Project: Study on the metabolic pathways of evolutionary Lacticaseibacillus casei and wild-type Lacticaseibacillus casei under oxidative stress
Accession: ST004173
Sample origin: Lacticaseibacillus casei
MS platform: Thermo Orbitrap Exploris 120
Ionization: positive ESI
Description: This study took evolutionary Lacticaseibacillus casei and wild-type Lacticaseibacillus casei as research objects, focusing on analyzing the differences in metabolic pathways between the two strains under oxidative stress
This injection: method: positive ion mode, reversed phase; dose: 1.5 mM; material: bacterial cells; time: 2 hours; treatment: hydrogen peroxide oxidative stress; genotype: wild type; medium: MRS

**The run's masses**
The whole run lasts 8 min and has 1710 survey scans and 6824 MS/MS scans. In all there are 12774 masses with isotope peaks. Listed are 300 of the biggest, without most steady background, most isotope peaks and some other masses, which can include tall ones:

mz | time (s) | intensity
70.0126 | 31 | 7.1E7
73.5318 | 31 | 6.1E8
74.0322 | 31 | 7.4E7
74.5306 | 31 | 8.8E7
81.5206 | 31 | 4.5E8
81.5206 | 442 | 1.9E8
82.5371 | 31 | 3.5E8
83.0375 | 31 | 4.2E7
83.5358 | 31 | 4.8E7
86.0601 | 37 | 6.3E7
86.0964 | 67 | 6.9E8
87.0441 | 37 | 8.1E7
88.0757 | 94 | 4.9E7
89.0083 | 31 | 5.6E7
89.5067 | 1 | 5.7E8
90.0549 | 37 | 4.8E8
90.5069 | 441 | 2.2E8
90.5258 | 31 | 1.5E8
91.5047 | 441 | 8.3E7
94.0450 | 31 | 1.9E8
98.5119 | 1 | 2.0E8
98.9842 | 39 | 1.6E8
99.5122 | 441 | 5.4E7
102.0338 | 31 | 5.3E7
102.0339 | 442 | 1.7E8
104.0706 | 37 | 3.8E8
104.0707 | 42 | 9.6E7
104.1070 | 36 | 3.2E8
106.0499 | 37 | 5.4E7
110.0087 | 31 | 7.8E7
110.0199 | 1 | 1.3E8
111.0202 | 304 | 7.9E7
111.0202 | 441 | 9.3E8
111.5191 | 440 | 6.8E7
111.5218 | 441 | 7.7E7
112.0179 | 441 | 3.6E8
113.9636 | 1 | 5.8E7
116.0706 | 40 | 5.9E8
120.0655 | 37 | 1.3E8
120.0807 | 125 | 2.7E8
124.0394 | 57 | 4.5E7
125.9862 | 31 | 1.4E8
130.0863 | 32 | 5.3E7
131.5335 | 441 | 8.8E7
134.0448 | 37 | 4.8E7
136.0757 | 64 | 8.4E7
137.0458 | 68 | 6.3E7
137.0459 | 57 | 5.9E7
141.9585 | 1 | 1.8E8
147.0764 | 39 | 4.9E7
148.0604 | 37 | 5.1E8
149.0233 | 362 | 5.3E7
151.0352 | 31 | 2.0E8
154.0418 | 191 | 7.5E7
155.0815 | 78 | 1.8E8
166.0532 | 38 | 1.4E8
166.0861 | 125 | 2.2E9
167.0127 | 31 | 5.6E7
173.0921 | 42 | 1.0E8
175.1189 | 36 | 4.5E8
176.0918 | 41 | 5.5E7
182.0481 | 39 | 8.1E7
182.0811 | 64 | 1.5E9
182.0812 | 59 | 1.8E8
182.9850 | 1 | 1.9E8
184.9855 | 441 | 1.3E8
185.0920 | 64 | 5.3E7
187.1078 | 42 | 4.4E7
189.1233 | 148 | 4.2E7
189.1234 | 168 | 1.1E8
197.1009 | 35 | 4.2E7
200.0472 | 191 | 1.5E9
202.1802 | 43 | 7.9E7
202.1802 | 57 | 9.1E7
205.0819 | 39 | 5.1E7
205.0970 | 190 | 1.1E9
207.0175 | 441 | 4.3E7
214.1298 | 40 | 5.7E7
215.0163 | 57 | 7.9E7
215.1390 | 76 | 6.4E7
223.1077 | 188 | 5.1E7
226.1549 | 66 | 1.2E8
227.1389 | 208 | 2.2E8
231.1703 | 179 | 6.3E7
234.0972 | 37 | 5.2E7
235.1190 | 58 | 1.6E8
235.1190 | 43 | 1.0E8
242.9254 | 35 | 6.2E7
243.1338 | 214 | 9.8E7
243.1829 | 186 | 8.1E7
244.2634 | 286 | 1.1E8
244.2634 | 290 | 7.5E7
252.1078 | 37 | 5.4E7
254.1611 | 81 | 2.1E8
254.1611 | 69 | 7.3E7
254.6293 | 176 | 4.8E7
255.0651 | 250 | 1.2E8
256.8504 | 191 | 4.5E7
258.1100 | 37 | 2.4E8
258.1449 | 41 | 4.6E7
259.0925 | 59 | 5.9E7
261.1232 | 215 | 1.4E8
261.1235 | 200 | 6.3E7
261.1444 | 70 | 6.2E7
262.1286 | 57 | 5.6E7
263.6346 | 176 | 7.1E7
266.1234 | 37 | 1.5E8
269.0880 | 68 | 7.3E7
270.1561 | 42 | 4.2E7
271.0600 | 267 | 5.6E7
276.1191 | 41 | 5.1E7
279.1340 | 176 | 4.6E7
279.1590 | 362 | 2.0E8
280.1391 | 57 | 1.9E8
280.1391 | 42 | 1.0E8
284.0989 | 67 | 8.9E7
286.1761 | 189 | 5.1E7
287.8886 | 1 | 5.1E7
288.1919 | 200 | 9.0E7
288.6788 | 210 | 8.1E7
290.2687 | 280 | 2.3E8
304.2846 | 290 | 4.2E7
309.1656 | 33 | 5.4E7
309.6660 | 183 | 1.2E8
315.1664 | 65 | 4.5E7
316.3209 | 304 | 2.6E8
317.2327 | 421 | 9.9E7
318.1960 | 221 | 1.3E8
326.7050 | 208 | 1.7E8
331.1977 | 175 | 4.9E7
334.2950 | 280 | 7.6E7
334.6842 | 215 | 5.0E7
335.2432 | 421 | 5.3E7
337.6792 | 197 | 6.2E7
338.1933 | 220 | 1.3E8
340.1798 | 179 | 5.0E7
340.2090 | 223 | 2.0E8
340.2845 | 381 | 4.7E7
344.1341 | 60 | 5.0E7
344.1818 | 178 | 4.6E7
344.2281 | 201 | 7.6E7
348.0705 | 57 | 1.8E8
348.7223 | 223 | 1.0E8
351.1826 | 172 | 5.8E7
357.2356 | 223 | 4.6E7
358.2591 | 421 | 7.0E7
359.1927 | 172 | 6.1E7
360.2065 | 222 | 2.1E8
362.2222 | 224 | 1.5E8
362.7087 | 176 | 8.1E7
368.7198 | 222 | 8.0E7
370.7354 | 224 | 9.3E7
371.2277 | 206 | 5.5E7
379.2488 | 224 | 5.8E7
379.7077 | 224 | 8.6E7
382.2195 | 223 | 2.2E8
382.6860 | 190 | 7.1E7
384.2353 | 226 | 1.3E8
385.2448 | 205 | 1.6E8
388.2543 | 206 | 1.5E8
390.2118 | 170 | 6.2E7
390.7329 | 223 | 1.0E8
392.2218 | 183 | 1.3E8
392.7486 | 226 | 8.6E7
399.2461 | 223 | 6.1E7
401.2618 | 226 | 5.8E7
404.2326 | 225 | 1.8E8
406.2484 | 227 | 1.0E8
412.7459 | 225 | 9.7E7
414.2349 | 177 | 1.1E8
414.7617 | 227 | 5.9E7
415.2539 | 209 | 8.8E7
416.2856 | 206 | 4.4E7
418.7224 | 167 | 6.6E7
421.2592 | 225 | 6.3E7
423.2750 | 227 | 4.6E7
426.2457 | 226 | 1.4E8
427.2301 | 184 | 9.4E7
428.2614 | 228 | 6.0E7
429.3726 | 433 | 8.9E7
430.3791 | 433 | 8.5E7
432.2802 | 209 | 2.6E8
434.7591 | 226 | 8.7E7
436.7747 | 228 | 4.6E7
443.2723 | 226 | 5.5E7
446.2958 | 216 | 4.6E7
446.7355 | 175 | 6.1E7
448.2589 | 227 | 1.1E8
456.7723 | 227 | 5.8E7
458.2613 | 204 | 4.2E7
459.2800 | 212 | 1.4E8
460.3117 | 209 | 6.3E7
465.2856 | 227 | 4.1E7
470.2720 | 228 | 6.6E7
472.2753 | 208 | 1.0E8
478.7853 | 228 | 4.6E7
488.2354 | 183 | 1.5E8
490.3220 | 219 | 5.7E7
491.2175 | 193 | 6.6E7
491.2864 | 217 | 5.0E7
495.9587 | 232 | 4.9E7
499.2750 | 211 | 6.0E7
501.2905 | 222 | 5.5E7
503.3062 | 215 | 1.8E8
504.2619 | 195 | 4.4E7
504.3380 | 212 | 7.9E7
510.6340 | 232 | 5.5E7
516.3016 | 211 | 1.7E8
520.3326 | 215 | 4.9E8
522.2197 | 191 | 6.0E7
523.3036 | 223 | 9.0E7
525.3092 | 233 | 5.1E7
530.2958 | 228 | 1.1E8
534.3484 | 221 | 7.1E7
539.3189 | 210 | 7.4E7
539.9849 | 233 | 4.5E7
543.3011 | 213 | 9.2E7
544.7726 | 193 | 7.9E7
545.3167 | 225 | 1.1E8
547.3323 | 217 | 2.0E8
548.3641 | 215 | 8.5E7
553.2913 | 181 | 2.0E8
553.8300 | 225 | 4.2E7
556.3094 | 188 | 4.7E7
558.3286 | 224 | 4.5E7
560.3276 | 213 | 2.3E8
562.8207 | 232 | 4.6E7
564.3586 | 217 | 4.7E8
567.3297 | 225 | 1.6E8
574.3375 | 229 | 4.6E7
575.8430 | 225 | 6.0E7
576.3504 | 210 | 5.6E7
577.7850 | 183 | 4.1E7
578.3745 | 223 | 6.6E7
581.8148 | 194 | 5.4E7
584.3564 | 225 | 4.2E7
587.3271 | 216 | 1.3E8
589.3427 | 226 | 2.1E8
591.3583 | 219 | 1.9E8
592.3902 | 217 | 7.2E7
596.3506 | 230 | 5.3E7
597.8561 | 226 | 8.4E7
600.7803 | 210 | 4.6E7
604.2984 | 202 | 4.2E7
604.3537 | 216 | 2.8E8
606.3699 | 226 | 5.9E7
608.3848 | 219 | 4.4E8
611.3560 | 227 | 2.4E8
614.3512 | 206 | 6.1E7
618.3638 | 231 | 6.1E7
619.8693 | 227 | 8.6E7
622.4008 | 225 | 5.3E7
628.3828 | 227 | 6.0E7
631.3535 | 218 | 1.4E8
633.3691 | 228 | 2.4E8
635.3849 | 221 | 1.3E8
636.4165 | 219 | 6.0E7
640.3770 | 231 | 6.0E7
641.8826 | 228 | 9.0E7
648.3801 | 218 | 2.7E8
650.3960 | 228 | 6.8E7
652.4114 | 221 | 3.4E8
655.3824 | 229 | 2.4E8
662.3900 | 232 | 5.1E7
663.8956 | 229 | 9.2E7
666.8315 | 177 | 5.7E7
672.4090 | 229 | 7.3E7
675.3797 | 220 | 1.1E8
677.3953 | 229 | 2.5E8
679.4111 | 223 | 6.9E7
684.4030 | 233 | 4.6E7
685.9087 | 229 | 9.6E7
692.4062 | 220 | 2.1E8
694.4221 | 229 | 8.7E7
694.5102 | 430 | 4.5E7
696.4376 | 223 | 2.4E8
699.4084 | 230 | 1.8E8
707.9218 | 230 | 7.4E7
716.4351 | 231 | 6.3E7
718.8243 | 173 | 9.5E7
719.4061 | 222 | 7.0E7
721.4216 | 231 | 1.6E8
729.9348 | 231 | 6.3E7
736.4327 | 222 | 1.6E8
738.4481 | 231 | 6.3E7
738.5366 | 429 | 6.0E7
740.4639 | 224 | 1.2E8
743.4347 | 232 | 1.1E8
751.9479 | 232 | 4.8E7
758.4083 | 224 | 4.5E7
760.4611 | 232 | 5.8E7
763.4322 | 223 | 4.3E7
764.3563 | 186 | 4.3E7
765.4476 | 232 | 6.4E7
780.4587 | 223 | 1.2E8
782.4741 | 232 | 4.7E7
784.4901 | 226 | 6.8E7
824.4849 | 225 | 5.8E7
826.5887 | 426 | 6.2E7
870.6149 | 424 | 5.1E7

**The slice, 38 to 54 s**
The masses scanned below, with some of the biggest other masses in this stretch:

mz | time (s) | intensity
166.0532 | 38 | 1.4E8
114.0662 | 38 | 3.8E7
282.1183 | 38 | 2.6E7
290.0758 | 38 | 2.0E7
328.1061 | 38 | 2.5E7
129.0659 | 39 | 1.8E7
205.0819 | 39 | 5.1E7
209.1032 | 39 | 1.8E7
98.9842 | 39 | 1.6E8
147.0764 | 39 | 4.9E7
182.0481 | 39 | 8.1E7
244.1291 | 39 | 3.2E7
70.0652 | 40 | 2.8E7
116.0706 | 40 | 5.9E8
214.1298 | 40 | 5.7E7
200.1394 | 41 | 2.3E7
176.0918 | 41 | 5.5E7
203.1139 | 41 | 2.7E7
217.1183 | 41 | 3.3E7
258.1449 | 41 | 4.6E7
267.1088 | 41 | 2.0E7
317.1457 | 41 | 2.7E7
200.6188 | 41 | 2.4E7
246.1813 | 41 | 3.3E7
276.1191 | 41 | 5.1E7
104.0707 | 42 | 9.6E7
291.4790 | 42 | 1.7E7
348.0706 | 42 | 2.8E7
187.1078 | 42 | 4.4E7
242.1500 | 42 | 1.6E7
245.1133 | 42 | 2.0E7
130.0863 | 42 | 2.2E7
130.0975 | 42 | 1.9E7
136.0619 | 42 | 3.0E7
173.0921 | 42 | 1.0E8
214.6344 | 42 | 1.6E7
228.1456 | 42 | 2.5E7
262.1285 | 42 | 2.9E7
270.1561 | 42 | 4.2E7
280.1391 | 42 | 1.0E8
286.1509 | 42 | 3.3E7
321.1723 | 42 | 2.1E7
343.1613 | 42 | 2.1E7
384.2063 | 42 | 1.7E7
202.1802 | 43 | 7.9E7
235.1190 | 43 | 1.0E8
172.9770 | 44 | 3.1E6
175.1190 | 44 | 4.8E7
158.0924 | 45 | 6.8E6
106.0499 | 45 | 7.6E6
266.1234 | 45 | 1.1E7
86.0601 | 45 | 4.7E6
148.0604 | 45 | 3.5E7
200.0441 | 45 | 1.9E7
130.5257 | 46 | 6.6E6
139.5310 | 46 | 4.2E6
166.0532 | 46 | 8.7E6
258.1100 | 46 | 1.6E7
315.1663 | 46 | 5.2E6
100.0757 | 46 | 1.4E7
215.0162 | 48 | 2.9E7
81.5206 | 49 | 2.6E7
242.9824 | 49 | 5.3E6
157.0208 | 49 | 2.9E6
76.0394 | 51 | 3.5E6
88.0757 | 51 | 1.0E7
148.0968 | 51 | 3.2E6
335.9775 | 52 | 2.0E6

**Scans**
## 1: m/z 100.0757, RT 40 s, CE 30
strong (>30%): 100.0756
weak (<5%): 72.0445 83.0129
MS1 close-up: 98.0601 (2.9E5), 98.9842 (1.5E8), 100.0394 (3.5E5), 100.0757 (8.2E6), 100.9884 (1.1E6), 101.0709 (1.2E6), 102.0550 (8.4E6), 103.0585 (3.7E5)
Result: Composition C5H10NO+; not identified further. Estimated probability 0.99.
Peaks: 72.0445 C3H6NO+ loss of C2H4; 100.0756 C5H10NO+ (precursor)

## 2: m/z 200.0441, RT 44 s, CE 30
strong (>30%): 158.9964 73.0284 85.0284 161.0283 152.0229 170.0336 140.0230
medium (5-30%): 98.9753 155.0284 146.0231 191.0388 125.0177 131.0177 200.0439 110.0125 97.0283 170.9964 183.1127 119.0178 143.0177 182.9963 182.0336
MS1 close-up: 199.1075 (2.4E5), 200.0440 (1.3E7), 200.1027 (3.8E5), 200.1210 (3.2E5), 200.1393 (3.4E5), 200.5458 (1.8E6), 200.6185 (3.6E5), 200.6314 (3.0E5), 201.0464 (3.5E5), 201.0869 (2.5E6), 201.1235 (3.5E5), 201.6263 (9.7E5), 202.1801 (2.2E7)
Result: Reads as multiply charged ion. Another ion of the same compound would help confirm this. Estimated probability 0.90.

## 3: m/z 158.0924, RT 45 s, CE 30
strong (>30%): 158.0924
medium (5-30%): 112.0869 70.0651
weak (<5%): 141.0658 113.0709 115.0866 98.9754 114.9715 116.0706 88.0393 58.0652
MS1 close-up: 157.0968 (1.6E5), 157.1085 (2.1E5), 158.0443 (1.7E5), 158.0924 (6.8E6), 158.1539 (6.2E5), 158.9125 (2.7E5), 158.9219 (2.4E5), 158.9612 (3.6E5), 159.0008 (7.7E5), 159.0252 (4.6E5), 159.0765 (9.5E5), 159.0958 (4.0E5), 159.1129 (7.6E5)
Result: Composition C6H12N3O2+; not identified further. Estimated probability 1.00.
Peaks: 70.0651 C4H8N+ loss of C2H4N2O2; 88.0393 C3H6NO2+ loss of C3H6N2; 112.0869 C5H10N3+ loss of CH2O2; 113.0709 C5H9N2O+ loss of CH3NO; 115.0866 C5H11N2O+ loss of HNCO; 116.0706 C5H10NO2+ loss of CH2N2; 141.0658 C6H9N2O2+ loss of NH3; 158.0924 C6H12N3O2+ (precursor)

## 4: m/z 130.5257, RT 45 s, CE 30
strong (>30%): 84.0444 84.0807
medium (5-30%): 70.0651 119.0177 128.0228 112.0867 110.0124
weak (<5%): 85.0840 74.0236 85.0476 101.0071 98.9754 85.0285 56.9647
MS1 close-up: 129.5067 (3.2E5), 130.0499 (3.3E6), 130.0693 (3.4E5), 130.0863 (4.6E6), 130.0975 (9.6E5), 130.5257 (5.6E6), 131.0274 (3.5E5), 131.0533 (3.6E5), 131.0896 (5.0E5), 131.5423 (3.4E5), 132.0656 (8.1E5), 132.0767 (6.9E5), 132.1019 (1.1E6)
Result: No annotation. The spectrum may be mixed.

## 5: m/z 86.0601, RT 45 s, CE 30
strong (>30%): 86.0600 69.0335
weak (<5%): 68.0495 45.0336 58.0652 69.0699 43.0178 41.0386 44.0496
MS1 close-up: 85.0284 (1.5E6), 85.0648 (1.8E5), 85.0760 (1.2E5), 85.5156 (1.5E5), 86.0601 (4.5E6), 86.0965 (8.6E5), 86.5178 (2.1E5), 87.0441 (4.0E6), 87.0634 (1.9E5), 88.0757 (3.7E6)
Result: Composition C4H8NO+; not identified further. Possibly formed in the source. Estimated probability 1.00.
Peaks: 45.0336 C2H5O+ loss of C2H3N; 68.0495 C4H6N+ loss of H2O; 69.0335 C4H5O+ loss of NH3; 86.0600 C4H8NO+ (precursor)

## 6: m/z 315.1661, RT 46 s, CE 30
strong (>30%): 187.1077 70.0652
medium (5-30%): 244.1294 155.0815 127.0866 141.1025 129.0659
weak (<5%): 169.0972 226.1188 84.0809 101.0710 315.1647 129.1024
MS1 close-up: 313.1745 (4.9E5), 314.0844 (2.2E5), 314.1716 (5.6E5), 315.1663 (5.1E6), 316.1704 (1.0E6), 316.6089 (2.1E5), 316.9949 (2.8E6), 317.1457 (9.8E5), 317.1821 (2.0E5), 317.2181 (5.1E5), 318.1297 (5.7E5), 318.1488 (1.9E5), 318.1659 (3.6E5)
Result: C13H23N4O5+; most likely C13H22N4O5 as [M+H]+. No structure assigned. Estimated probability 0.97. Likely class: Polypeptides.
Peaks: 70.0652 C4H8N+; 127.0866 C6H11N2O+; 129.0659 C5H9N2O2+; 141.1025 C7H13N2O+; 155.0815 C7H11N2O2+; 169.0972 C8H13N2O2+; 187.1077 C8H15N2O3+; 226.1188 C10H16N3O3+ loss of C3H7NO2; 244.1294 C10H18N3O4+ loss of C3H5NO; 315.1647 C13H23N4O5+ (precursor)
Chance of each structure for C13H22N4O5 [M+H]+: CC(N)C(=O)NCC(=O)N1CCCC1C(=O)NC(C)C(=O)O (in silico): 21%; something else: 79%

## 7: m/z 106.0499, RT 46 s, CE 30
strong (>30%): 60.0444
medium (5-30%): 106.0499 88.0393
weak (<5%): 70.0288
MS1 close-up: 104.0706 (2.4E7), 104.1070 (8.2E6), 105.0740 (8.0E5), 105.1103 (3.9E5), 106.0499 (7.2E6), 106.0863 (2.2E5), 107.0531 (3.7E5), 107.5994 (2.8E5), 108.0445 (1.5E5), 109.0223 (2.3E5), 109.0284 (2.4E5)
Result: [M+H]+ of C3H7NO3: SERINE, NC(CO)C(=O)O. Estimated probability 0.92.
Peaks: 60.0444 C2H6NO+ loss of CH2O2; 88.0393 C3H6NO2+ loss of H2O; 106.0499 C3H8NO3+ (precursor)
Chance of each structure for C3H7NO3 [M+H]+: SERINE, NC(CO)C(=O)O: 92%; something else: 8%

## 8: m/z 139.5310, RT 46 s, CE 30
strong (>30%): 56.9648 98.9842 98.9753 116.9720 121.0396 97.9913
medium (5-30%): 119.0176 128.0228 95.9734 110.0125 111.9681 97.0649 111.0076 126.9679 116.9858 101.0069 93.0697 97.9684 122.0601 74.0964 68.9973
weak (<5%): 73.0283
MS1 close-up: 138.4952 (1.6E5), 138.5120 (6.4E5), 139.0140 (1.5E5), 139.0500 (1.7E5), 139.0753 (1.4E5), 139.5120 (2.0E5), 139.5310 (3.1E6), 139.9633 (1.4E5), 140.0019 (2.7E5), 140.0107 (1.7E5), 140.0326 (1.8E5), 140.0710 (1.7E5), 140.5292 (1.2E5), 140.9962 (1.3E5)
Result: Unassigned.

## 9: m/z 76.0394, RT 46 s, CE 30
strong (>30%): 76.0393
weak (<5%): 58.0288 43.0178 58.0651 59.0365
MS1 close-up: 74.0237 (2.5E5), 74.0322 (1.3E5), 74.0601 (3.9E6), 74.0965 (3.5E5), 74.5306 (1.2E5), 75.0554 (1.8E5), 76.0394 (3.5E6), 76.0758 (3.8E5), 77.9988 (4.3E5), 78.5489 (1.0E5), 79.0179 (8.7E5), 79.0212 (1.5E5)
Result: [M+H]+ of C2H5NO2; best candidate, uncertain: Acetohydroxamic acid, CC(=O)NO. Estimated probability 0.54.
Peaks: 58.0288 C2H4NO+ loss of H2O; 76.0393 C2H6NO2+ (precursor)
Chance of each structure for C2H5NO2 [M+H]+: Acetohydroxamic acid, CC(=O)NO: 54%; Glycine, NCC(=O)O: 6%; something else: 40%

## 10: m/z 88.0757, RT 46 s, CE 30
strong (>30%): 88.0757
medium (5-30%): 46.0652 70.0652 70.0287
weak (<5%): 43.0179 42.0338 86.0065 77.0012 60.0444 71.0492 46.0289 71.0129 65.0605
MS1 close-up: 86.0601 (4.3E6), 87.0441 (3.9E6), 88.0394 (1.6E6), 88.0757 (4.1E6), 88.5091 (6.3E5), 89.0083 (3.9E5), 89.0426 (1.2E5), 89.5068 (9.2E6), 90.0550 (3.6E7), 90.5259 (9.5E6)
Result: C4H10NO+; most likely C4H9NO as [M+H]+. No structure assigned. Estimated probability 0.97.
Peaks: 42.0338 C2H4N+ loss of C2H6O; 43.0179 C2H3O+ loss of C2H7N; 46.0289 CH4NO+ loss of C3H6; 46.0652 C2H8N+ loss of C2H2O; 60.0444 C2H6NO+ loss of C2H4; 70.0652 C4H8N+ loss of H2O; 71.0492 C4H7O+ loss of NH3; 88.0757 C4H10NO+ (precursor)
Chance of each structure for C4H9NO [M+H]+: Dimethylacetamide, CC(=O)N(C)C: 30%; N-ethylacetamide, CCNC(C)=O: 5%; Isobutyramide, CC(C)C(N)=O: 3%; something else: 62%

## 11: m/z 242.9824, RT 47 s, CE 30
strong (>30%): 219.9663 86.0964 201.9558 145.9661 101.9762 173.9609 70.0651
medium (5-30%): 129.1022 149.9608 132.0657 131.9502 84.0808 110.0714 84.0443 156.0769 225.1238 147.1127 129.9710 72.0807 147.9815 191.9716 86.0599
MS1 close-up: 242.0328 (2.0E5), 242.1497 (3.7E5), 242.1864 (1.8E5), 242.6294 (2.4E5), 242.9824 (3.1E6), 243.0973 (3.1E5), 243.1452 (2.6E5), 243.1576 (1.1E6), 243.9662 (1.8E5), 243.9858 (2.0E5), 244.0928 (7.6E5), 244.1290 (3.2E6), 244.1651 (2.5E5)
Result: Reads as metal adduct ion. Estimated probability 0.65.

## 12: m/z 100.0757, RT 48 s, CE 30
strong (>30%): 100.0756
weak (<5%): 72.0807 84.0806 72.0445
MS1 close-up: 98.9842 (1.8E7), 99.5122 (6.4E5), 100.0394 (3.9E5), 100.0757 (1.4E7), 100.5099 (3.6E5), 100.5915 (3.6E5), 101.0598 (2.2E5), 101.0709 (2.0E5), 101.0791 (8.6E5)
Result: Composition C5H10NO+; not identified further. Estimated probability 0.99.
Peaks: 72.0445 C3H6NO+ loss of C2H4; 72.0807 C4H10N+ loss of CO; 100.0756 C5H10NO+ (precursor)
Chance of each structure for C5H9NO [M+H]+: 2,2-dimethylaziridine-1-carbaldehyde, CC1(C)CN1C=O: 12%; 5-methyl-4-methylidene-1,2-oxazolidine, C=C1CNOC1C: 5%; 1,3,3-trimethylaziridin-2-one, CN1C(=O)C1(C)C: 4%; something else: 79%

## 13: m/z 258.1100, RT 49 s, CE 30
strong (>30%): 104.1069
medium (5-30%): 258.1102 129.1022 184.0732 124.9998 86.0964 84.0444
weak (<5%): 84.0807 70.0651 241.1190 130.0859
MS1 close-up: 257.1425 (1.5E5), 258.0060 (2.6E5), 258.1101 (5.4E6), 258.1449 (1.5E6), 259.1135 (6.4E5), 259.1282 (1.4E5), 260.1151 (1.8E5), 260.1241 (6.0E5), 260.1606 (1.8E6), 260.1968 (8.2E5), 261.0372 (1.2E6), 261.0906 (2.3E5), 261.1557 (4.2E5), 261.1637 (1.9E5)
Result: Putatively Glycero-3-phosphocholine (C8H21NO6P, [M]+): C[N+](C)(C)CCOP(=O)(O)OCC(O)CO.
Peaks: 86.0964 C5H12N+; 104.1069 C5H14NO+; 124.9998 C2H6O4P+; 184.0732 C5H15NO4P+ loss of C3H6O2; 258.1102 C8H21NO6P+ (precursor)

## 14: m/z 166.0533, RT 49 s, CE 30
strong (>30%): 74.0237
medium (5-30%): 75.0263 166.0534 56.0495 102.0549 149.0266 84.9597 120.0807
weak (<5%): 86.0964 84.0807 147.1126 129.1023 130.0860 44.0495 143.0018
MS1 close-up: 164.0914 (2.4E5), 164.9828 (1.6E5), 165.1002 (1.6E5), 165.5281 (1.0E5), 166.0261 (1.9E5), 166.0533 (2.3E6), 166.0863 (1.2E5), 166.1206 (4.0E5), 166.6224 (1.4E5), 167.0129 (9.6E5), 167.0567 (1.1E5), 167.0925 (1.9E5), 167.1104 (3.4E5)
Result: Putatively Methionine sulfoxide (C5H11NO3S, [M+H]+): CS(=O)CCC(N)C(=O)O.
Peaks: 56.0495 C3H6N+; 74.0237 C2H4NO2+ loss of C3H8OS; 102.0549 C4H8NO2+ loss of CH4OS; 149.0266 C5H9O3S+ loss of NH3; 166.0534 C5H12NO3S+ (precursor)

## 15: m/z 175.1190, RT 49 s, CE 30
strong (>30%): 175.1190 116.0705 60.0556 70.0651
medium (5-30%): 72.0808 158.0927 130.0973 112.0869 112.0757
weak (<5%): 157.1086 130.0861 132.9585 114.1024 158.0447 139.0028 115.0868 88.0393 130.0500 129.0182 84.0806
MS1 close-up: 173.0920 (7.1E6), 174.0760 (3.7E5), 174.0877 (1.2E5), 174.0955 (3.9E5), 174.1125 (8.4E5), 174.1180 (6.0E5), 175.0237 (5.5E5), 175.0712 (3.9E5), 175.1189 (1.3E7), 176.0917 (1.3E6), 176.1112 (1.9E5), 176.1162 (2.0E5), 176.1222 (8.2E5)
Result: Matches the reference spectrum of Arginine. Formula C6H14N4O2, ion [M+H]+, structure N=C(N)NCCCC(N)C(=O)O.
Peaks: 70.0651 C4H8N+; 72.0808 C4H10N+; 112.0869 C5H10N3+ loss of CH5NO2; 114.1024 C5H12N3+ loss of CH3NO2; 115.0868 C5H11N2O+ loss of CH4N2O; 116.0705 C5H10NO2+ loss of CH5N3; 130.0973 C5H12N3O+ loss of CH3NO; 157.1086 C6H13N4O+ loss of H2O; 158.0927 C6H12N3O2+ loss of NH3; 175.1190 C6H15N4O2+ (precursor)

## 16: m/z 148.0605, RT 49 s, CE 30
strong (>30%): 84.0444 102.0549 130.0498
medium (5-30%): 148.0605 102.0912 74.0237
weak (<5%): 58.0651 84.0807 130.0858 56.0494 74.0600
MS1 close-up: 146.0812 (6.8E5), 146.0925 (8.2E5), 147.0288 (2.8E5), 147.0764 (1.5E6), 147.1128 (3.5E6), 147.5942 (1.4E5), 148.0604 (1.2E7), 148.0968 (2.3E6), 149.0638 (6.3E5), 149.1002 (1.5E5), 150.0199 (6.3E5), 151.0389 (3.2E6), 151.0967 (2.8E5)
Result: Level 2: glutamic acid | C5H9NO4 | [M+H]+ | NC(CCC(=O)O)C(=O)O.
Peaks: 56.0494 C3H6N+ loss of C2H4O4; 84.0444 C4H6NO+ loss of CH2O2 + H2O; 102.0549 C4H8NO2+ loss of CH2O2; 130.0498 C5H8NO3+ loss of H2O; 148.0605 C5H10NO4+ (precursor)

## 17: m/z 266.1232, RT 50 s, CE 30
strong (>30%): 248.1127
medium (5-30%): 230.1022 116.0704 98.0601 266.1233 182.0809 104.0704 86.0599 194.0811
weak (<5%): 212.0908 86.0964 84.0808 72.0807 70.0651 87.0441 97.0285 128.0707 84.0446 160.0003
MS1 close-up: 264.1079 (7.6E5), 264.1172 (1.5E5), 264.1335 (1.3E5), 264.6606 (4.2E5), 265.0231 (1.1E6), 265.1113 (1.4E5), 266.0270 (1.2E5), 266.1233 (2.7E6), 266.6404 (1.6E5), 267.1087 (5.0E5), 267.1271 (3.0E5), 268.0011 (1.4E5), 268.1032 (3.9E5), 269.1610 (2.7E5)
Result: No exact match. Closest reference: a known compound, O=CC(NCC(O)CO)C(O)C(O)C(O)CO ([M+H]+ 254.1234), shifted by +12.0000 (+C). So [M+H]+ of C10H19NO7. The scaffold is a hypothesis.
Peaks: 84.0446 C4H6NO+; 86.0599 C4H8NO+; 97.0285 C5H5O2+; 98.0601 C5H8NO+; 104.0704 C4H10NO2+; 116.0704 C5H10NO2+; 128.0707 C6H10NO2+; 182.0809 C9H12NO3+; 194.0811 C10H12NO3+; 212.0908 C10H14NO4+ loss of 3 H2O; 230.1022 C10H16NO5+ loss of 2 H2O; 248.1127 C10H18NO6+ loss of H2O; 266.1233 C10H20NO7+ (precursor)

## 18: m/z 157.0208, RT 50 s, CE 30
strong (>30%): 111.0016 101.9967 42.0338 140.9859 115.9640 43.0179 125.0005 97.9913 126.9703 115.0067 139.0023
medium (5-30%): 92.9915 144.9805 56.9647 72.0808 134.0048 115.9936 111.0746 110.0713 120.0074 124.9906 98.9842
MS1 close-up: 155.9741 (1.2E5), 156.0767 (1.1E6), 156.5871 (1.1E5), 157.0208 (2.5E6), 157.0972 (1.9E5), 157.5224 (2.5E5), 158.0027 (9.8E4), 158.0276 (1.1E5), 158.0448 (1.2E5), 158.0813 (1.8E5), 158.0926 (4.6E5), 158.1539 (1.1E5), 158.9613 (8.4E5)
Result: No annotation.

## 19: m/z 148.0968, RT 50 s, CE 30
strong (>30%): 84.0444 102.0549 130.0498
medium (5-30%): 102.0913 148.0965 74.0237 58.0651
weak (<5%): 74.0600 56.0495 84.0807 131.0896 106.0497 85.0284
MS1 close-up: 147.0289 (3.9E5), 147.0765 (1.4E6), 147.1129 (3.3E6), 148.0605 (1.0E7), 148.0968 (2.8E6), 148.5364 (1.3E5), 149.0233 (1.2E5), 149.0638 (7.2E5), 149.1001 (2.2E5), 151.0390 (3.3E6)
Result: Composition C6H14NO3+; not identified further. Estimated probability 1.00. Likely class: Carboxylic acids and derivatives.
Peaks: 58.0651 C3H8N+ loss of C3H6O3; 74.0237 C2H4NO2+ loss of C4H10O; 84.0444 C4H6NO+; 102.0549 C4H8NO2+ loss of C2H6O; 102.0913 C5H12NO+ loss of CH2O2; 148.0965 C6H14NO3+ (precursor)

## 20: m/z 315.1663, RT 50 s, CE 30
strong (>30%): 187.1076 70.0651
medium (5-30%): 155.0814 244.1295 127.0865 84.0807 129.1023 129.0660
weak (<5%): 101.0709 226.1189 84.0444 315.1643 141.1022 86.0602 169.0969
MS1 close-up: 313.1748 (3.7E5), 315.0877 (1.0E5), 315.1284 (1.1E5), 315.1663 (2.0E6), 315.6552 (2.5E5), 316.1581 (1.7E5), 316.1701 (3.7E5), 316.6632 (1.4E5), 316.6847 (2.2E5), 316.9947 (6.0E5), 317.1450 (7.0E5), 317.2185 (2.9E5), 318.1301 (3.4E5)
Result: C13H23N4O5+; most likely C13H22N4O5 as [M+H]+. No structure assigned. Estimated probability 0.96.
Peaks: 70.0651 C4H8N+; 84.0444 C4H6NO+; 84.0807 C5H10N+; 101.0709 C4H9N2O+; 127.0865 C6H11N2O+; 129.0660 C5H9N2O2+; 129.1023 C6H13N2O+; 155.0814 C7H11N2O2+; 187.1076 C8H15N2O3+; 226.1189 C10H16N3O3+ loss of C3H7NO2; 244.1295 C10H18N3O4+ loss of C3H5NO; 315.1643 C13H23N4O5+ (precursor)
Chance of each structure for C13H22N4O5 [M+H]+: CC(N)C(=O)NCC(=O)N1CCCC1C(=O)NC(C)C(=O)O (in silico): 21%; something else: 79%

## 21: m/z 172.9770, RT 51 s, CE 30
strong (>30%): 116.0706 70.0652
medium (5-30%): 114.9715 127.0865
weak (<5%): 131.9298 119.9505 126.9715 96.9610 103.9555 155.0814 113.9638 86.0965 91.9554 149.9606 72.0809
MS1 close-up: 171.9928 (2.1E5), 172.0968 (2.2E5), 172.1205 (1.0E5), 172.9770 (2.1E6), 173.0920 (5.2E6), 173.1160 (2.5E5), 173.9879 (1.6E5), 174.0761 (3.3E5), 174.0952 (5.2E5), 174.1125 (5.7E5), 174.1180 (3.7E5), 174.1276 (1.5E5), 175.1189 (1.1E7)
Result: Not annotated. The spectrum may be mixed.

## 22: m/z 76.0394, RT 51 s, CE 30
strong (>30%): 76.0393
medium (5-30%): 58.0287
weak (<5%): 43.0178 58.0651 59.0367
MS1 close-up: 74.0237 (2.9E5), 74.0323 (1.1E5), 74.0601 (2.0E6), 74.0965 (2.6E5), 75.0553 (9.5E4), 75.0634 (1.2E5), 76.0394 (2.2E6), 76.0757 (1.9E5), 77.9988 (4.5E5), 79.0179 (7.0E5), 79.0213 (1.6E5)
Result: [M+H]+ of C2H5NO2; best candidate, uncertain: Acetohydroxamic acid, CC(=O)NO. Estimated probability 0.54. Likely class: Carboxylic acids and derivatives.
Peaks: 58.0287 C2H4NO+ loss of H2O; 76.0393 C2H6NO2+ (precursor)
Chance of each structure for C2H5NO2 [M+H]+: Acetohydroxamic acid, CC(=O)NO: 54%; Glycine, NCC(=O)O: 6%; something else: 40%

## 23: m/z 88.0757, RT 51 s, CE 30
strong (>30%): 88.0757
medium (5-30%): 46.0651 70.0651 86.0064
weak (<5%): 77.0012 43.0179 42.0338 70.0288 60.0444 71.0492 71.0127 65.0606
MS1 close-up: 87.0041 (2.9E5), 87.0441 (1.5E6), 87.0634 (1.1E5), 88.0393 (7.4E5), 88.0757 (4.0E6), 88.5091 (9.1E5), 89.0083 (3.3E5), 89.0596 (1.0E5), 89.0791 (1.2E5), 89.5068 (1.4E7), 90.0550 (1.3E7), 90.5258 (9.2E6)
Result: Composition C4H10NO+; not identified further. Possibly formed in the source. Estimated probability 1.00.
Peaks: 42.0338 C2H4N+ loss of C2H6O; 43.0179 C2H3O+ loss of C2H7N; 46.0651 C2H8N+ loss of C2H2O; 60.0444 C2H6NO+ loss of C2H4; 70.0651 C4H8N+ loss of H2O; 71.0492 C4H7O+ loss of NH3; 88.0757 C4H10NO+ (precursor)

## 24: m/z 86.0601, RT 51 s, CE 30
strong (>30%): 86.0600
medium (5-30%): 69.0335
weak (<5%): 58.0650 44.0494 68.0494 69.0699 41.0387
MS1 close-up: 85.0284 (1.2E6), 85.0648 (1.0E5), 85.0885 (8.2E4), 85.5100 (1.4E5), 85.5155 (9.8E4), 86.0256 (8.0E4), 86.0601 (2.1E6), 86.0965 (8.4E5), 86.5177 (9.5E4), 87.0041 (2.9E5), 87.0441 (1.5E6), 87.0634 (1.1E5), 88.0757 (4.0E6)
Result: Composition C4H8NO+; not identified further. Possibly formed in the source. Estimated probability 1.00.
Peaks: 44.0494 C2H6N+ loss of C2H2O; 58.0650 C3H8N+ loss of CO; 68.0494 C4H6N+ loss of H2O; 69.0335 C4H5O+ loss of NH3; 86.0600 C4H8NO+ (precursor)

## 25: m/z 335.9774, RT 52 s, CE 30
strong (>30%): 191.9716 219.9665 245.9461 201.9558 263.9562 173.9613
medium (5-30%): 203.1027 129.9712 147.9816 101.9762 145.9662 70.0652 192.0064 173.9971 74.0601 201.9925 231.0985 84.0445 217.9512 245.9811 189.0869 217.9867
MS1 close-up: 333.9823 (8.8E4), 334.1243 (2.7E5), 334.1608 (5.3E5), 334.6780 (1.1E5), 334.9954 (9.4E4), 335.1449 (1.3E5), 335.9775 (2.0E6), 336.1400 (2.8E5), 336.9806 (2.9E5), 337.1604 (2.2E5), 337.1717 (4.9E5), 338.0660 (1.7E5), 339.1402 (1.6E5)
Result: By mass alone: 84.0445 C4H6NO+, 74.0601 C3H8NO+, 70.0652 C4H8N+. Commonly read as 70.0652 (proline immonium), though other structures fit.

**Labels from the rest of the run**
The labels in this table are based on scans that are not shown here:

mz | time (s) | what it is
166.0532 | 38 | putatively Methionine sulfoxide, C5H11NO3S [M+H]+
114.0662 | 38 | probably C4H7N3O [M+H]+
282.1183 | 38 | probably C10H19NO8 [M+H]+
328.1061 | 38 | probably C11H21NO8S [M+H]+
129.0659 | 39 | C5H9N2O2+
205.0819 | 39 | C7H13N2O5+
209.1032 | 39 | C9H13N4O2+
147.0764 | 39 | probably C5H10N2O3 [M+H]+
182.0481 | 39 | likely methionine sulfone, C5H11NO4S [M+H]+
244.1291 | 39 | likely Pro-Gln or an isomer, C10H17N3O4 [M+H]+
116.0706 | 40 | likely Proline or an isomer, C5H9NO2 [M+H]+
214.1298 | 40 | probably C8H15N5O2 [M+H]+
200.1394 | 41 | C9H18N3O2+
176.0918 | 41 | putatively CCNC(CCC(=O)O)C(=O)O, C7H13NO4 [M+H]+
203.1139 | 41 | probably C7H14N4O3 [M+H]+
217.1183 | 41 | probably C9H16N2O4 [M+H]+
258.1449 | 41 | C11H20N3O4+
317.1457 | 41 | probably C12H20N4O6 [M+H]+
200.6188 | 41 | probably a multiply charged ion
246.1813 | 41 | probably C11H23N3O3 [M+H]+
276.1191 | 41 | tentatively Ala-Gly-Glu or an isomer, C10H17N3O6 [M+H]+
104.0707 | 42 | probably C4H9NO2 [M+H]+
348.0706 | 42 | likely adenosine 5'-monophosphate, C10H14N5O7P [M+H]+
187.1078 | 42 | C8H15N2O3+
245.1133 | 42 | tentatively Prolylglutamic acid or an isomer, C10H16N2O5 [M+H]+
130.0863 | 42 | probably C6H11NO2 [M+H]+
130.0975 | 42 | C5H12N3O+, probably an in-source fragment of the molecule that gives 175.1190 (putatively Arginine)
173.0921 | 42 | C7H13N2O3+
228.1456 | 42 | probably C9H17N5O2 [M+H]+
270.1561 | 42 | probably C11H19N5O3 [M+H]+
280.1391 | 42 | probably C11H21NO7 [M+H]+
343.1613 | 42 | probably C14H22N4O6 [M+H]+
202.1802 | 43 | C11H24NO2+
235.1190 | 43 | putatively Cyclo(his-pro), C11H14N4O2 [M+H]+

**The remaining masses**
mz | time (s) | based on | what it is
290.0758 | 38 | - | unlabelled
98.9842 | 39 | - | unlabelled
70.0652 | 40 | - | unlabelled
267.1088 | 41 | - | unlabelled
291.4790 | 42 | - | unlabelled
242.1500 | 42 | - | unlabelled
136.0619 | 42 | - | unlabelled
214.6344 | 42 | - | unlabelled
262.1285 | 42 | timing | probably [M+H-H2O]+ of the molecule that gives 280.1391 (C11H21NO7)
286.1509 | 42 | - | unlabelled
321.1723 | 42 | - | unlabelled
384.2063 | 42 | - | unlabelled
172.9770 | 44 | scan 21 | unlabelled
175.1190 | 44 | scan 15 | putatively Arginine, C6H14N4O2 [M+H]+
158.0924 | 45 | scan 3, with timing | probably [M+H-NH3]+ of the molecule that gives 175.1190 (putatively Arginine)
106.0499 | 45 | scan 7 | SERINE, C3H7NO3 [M+H]+
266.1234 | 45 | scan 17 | probably C10H19NO7 [M+H]+
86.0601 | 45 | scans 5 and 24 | C4H8NO+
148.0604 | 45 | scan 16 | putatively glutamic acid, C5H9NO4 [M+H]+
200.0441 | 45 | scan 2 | probably a multiply charged ion
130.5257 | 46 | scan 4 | unlabelled
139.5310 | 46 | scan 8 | unlabelled
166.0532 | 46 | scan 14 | putatively Methionine sulfoxide, C5H11NO3S [M+H]+
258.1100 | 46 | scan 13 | putatively Glycero-3-phosphocholine, C8H21NO6P [M]+
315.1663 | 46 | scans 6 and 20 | probably C13H22N4O5 [M+H]+
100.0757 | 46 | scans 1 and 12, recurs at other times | C5H10NO+ (perhaps background, or a peak's tail)
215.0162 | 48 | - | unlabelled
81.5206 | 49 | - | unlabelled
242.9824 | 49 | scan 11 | probably a metal adduct ion
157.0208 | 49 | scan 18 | unlabelled
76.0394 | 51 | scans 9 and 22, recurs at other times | tentatively Acetohydroxamic acid, C2H5NO2 [M+H]+ (perhaps background, or a peak's tail)
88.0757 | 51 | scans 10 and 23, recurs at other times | probably C4H9NO [M+H]+ (perhaps background, or a peak's tail)
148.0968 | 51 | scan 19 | C6H14NO3+
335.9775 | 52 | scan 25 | unlabelled

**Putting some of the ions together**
- At 42 s, 2 masses probably come from one molecule, C11H21NO7: 280.1391 [M+H]+ and 262.1285 [M+H-H2O]+.
- At 44 s, 3 masses probably come from one molecule, putatively Arginine (C6H14N4O2): 175.1190 [M+H]+, 158.0924 [M+H-NH3]+ and 130.0975 fragment.